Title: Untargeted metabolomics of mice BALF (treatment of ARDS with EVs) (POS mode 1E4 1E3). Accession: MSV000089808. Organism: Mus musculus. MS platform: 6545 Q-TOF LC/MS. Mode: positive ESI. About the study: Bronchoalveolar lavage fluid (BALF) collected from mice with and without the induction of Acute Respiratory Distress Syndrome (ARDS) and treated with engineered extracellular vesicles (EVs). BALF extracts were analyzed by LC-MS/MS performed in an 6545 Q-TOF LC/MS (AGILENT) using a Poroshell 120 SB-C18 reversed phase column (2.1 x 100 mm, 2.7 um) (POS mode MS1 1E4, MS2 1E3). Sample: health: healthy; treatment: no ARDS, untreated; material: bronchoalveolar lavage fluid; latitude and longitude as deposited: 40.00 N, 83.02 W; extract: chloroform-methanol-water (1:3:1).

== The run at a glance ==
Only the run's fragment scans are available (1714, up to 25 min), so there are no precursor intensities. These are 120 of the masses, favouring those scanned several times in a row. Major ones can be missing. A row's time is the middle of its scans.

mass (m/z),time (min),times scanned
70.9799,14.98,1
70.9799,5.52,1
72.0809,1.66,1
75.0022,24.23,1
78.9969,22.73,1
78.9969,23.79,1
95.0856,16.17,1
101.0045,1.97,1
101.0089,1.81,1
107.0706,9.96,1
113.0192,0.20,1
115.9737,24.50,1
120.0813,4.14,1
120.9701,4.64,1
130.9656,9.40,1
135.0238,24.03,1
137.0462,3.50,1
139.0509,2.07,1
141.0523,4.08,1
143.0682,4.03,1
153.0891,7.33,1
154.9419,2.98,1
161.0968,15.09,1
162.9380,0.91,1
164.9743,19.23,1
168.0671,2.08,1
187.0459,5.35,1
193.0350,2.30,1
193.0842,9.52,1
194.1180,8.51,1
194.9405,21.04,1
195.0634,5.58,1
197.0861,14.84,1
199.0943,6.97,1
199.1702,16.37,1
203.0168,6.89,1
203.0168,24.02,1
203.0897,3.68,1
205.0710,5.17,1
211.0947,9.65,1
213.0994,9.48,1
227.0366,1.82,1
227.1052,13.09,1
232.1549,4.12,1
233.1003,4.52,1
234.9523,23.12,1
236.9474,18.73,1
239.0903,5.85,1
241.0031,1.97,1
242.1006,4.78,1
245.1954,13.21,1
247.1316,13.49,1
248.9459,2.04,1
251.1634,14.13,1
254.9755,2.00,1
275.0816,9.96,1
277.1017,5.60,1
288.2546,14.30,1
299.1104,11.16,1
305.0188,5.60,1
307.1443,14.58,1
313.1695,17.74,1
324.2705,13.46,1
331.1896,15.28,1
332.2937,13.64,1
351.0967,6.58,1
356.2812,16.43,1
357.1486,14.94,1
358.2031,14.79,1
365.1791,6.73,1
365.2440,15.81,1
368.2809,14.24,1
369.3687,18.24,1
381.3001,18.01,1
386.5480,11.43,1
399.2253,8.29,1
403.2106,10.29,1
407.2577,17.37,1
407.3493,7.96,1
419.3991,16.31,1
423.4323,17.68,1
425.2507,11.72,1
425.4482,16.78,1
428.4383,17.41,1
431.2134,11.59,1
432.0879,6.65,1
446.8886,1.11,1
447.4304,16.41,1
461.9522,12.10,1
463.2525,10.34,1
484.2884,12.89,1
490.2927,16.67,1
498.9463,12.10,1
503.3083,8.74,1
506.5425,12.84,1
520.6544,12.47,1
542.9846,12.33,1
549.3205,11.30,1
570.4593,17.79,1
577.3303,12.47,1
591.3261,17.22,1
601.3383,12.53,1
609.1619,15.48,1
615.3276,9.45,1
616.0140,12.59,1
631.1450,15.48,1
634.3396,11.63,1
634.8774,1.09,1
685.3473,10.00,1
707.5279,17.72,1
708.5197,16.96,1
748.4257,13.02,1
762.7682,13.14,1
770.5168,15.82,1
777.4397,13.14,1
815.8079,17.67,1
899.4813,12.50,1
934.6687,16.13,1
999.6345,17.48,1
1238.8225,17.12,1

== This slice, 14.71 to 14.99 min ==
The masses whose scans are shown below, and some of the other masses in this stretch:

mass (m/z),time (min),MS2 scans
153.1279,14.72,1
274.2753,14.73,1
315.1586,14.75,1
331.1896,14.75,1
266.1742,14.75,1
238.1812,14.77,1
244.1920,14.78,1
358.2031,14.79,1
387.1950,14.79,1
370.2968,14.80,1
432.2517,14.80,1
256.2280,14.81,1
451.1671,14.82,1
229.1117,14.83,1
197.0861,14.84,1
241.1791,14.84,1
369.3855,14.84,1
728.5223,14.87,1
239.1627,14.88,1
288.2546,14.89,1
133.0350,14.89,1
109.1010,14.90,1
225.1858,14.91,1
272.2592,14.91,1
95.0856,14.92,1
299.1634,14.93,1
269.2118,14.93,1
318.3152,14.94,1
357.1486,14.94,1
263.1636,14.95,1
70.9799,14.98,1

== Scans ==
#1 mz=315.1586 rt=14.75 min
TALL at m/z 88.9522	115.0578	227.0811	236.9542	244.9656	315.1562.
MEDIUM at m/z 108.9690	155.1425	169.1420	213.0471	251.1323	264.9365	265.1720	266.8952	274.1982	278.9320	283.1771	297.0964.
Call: Formula: undetermined. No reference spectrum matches.

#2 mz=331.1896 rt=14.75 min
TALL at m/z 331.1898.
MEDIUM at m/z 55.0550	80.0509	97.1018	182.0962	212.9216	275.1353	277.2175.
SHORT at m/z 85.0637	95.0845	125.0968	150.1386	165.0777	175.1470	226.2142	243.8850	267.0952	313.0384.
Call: Ion formula probably C20H27O4+. This scan alone may not settle the call.

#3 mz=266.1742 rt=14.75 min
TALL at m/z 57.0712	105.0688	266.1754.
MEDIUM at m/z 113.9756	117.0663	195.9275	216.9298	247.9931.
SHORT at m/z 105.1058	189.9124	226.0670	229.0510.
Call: Composition C13H25NNaO3+; not identified further. This ion alone may not settle the call.

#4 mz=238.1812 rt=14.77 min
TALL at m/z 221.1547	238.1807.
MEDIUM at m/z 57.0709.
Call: Composition C14H24NO2+; not identified further.
Fragment ions:
- m/z 57.0709 C4H9+
- m/z 221.1547 C14H21O2+ (NH3 lost)
- m/z 238.1807 precursor

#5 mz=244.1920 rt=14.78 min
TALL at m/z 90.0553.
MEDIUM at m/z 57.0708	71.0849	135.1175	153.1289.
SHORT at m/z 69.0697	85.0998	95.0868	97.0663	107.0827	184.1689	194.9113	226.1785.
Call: C13H26NO3+; most likely C13H25NO3 as [M+H]+. No structure assigned.
Chance of each structure for C13H25NO3 [M+H]+:
- Ala-C10:0, CCCCCCCCCC(=O)NC(C)C(=O)O 0.24
- something else 0.76
Fragment ions:
- m/z 57.0708 C4H9+
- m/z 69.0697 C5H9+
- m/z 71.0849 C5H11+
- m/z 90.0553 C3H8NO2+
- m/z 95.0868 C7H11+
- m/z 135.1175 C10H15+

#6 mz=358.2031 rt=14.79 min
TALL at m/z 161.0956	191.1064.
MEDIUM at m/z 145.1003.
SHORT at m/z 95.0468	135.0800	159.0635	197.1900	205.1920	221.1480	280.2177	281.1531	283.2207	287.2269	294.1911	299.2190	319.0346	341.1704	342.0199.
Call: Composition C21H28NO4+; not identified further.
Fragment ions:
- m/z 135.0800 C9H11O+
- m/z 161.0956 C11H13O+
- m/z 191.1064 C12H15O2+
- m/z 281.1531 C19H21O2+ (C2H7NO2 lost)

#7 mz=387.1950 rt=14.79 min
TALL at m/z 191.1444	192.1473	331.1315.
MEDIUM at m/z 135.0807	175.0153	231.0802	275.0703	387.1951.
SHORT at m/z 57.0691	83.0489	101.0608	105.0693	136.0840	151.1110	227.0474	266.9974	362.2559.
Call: Mass differences fit C4H8 to 331.1315. Formula: undetermined. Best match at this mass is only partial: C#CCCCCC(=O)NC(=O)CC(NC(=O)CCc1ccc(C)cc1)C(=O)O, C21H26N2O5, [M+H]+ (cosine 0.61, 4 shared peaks).

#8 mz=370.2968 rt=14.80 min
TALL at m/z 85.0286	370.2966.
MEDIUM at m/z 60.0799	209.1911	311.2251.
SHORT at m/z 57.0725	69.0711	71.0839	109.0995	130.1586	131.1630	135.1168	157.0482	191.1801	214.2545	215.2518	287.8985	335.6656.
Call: acylcarnitine; CAR 14:1; C21H39NO4; [M+H]+.
Fragment ions:
- m/z 60.0799 C3H10N+
- m/z 85.0286 C4H5O2+
- m/z 130.1586 C8H20N+
- m/z 135.1168 C10H15+
- m/z 191.1801 C14H23+
- m/z 209.1911 C14H25O+
- m/z 214.2545 C14H32N+
- m/z 370.2966 precursor

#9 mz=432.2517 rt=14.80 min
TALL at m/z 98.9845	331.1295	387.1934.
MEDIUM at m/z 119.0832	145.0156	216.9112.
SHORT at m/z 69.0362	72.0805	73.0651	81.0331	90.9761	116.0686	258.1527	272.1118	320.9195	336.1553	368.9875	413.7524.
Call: Mass differences fit C2H7N to 387.1934. Formula: undetermined. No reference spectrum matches.

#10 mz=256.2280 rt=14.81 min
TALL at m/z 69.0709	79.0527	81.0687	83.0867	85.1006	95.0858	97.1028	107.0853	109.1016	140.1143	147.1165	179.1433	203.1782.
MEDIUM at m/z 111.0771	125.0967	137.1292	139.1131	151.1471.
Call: C15H30NO2+; most likely C15H26O2 as [M+NH4]+. No structure assigned.
Fragment ions:
- m/z 69.0709 C5H9+
- m/z 83.0867 C6H11+
- m/z 85.1006 C6H13+
- m/z 95.0858 C7H11+
- m/z 107.0853 C8H11+
- m/z 109.1016 C8H13+
- m/z 125.0967 C8H13O+
- m/z 139.1131 C9H15O+
- m/z 179.1433 C12H19O+

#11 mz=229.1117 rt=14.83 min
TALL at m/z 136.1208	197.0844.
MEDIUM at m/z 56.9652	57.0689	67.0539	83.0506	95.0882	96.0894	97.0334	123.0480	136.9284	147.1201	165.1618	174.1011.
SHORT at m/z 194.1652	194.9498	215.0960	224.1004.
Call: Ion formula probably C11H18ClN2O+. Much of the strong signal is not assigned to this ion.

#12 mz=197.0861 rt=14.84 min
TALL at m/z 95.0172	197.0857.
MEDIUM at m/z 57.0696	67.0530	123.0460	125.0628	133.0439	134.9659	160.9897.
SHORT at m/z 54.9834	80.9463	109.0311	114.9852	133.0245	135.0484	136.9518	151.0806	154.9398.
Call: Formula: undetermined. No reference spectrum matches.

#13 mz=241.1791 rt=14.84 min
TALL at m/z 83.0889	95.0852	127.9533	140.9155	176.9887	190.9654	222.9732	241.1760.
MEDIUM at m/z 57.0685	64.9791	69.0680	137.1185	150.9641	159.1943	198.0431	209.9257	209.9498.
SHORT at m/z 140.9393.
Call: [M+Na]+ of C12H26O3; best candidate, uncertain: 8,8-Dimethoxy-2,6-dimethyl-2-octanol, COC(CC(C)CCCC(C)(C)O)OC. Much of the strong signal is not assigned to this ion.

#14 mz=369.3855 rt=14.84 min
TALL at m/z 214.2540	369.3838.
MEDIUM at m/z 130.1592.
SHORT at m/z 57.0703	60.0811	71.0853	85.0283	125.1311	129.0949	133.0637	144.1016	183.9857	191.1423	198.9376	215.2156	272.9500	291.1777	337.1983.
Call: Tentatively 1-octyl-3-tetradecylurea, CCCCCCCCCCCCCCNC(=O)NCCCCCCCC or a related isomer (C23H48N2O, [M+H]+).
Chance of each structure for C23H48N2O [M+H]+:
- 1-octyl-3-tetradecylurea, CCCCCCCCCCCCCCNC(=O)NCCCCCCCC 0.43
- something else 0.57
Fragment ions:
- m/z 57.0703 C4H9+
- m/z 60.0811 C3H10N+
- m/z 71.0853 C5H11+
- m/z 130.1592 C8H20N+
- m/z 214.2540 C14H32N+
- m/z 369.3838 precursor

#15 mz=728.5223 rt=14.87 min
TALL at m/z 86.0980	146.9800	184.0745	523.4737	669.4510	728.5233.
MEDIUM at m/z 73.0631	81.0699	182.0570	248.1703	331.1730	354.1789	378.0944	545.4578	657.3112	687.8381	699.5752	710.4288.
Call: C38H76NNaO8P+; most likely C38H76NO8P as [M+Na]+. No structure assigned. Class: Glycerophospholipids.
Fragment ions:
- m/z 81.0699 C6H9+
- m/z 354.1789 C16H30NNaO4P+
- m/z 669.4510 C35H67NaO8P+ (C3H9N lost)
- m/z 728.5233 precursor

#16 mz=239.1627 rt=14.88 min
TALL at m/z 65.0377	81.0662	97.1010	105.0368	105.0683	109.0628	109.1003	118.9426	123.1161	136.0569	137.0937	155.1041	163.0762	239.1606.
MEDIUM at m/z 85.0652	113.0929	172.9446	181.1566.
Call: Ion formula probably C12H24NaO3+.
Chance of each structure for C12H24O3 [M+Na]+:
- 3-hydroxylauric acid, CCCCCCCCCC(O)CC(=O)O 0.26
- 12-Hydroxy lauric acid, O=C(O)CCCCCCCCCCCO 0.07
- 2-hydroxylauric acid, CCCCCCCCCCC(O)C(=O)O 0.04
- something else 0.63
Fragment ions:
- m/z 65.0377 C5H5+
- m/z 85.0652 C5H9O+
- m/z 97.1010 C7H13+
- m/z 109.0628 C5H10NaO+
- m/z 109.1003 C8H13+
- m/z 123.1161 C9H15+
- m/z 137.0937 C7H14NaO+
- m/z 155.1041 C7H16NaO2+ (C5H8O lost)
- m/z 181.1566 C10H22NaO+ (C2H2O2 lost)
- m/z 239.1606 precursor

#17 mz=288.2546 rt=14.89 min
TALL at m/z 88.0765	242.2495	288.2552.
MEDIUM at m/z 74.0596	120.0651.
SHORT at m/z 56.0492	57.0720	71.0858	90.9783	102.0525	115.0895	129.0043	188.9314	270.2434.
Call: C16H34NO3+; most likely C16H33NO3 as [M+H]+. No structure assigned.
Chance of each structure for C16H33NO3 [M+H]+:
- 2-[dodecyl(2-hydroxyethyl)amino]acetic acid, CCCCCCCCCCCCN(CCO)CC(=O)O 0.25
- something else 0.75
Fragment ions:
- m/z 56.0492 C3H6N+
- m/z 71.0858 C5H11+
- m/z 74.0596 C3H8NO+
- m/z 88.0765 C4H10NO+
- m/z 120.0651 C4H10NO3+
- m/z 242.2495 C15H32NO+ (CH2O2 lost)
- m/z 270.2434 C16H32NO2+ (H2O lost)
- m/z 288.2552 precursor

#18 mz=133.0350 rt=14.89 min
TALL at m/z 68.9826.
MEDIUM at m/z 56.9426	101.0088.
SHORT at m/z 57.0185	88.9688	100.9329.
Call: Probably not a sample metabolite as such: magnesium adduct ion, MgC3H9O4+.

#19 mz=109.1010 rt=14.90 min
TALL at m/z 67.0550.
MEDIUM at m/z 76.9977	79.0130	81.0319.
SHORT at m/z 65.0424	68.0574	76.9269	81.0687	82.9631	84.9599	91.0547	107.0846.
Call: Ion formula probably C8H13+. This scan alone may not settle the call.
Fragment ions:
- m/z 67.0550 C5H7+ (C3H6 lost)

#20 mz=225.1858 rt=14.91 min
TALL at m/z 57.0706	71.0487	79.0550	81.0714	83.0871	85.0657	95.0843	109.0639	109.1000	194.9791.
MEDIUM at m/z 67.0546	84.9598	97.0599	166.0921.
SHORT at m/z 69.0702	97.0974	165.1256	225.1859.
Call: Composition C14H25O2+; not identified further. This scan alone may not settle the call.

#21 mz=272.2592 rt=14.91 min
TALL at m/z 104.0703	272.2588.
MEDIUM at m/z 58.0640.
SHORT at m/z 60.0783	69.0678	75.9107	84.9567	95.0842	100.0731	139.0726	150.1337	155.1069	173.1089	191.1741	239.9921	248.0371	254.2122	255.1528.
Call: Composition C16H34NO2+; not identified further.

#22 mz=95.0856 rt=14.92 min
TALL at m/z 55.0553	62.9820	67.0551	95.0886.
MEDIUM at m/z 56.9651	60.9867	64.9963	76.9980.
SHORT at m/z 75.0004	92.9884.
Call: Mass differences fit C2H4 to 67.0551. Formula: undetermined. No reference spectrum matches.

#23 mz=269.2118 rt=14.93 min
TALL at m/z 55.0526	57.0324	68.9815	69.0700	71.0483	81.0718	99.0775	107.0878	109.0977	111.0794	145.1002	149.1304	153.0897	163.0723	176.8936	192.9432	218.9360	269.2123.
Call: Composition C16H29O3+; not identified further. This scan alone may not settle the call. Much of the strong signal is not assigned to this ion.

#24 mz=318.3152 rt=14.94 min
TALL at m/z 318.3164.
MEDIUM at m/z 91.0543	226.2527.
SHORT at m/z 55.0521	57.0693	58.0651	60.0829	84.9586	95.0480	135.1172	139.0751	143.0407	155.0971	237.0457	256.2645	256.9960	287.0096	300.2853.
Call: C22H40N+; most likely C22H40N as [M]+. No structure assigned. This scan alone may not settle the call.
Chance of each structure for C22H40N [M]+:
- Benzalkonium, CCCCCCCCCCCCC[N+](C)(C)Cc1ccccc1 0.38
- benzyl-dodecyl-ethyl-methylazanium, CCCCCCCCCCCC[N+](C)(CC)Cc1ccccc1 0.03
- something else 0.59
Fragment ions:
- m/z 57.0693 C4H9+
- m/z 58.0651 C3H8N+
- m/z 91.0543 C7H7+
- m/z 226.2527 C15H32N+ (C7H8 lost)
- m/z 318.3164 precursor

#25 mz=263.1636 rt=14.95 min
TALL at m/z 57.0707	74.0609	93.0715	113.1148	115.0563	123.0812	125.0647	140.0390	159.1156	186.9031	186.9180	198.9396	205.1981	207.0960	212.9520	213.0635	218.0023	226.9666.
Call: Formula: undetermined. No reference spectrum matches.

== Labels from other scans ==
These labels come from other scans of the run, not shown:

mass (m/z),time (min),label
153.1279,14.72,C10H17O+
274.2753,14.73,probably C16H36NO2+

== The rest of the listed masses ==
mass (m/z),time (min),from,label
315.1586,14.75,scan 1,unknown
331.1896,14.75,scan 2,tentatively C20H27O4+
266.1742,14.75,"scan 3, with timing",probably [M+Na]+ of the molecule that gives 244.1920 (C13H25NO3)
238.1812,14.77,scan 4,C14H24NO2+
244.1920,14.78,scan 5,probably C13H25NO3 [M+H]+
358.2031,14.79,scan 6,C21H28NO4+
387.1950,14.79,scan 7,unknown
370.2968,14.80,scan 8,"CAR 14:1, C21H39NO4 [M+H]+"
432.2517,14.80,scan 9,unknown
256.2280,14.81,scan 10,probably C15H26O2 [M+NH4]+
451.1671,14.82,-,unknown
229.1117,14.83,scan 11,tentatively C11H18ClN2O+ (the spectrum may be mixed)
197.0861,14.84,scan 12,unknown
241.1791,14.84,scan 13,"tentatively 8,8-Dimethoxy-2,6-dimethyl-2-octanol, C12H26O3 [M+Na]+ (the spectrum may be mixed)"
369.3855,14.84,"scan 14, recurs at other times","tentatively 1-octyl-3-tetradecylurea or an isomer, C23H48N2O [M+H]+, usually a lab contaminant (perhaps background, or a peak's tail)"
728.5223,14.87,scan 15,probably C38H76NO8P [M+Na]+
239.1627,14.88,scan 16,tentatively C12H24NaO3+
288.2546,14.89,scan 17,probably C16H33NO3 [M+H]+
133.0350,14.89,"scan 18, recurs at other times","probably a magnesium adduct ion (perhaps background, or a peak's tail)"
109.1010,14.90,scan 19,tentatively C8H13+
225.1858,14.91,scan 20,probably C14H25O2+
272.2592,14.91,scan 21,probably C16H34NO2+
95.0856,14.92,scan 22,unknown
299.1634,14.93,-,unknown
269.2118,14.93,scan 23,probably C16H29O3+ (the spectrum may be mixed)
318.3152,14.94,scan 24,probably C22H40N [M]+
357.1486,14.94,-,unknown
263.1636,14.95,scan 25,unknown
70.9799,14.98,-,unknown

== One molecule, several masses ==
- At 14.78 min, 2 masses probably come from one molecule, C13H25NO3: 244.1920 [M+H]+ and 266.1742 [M+Na]+.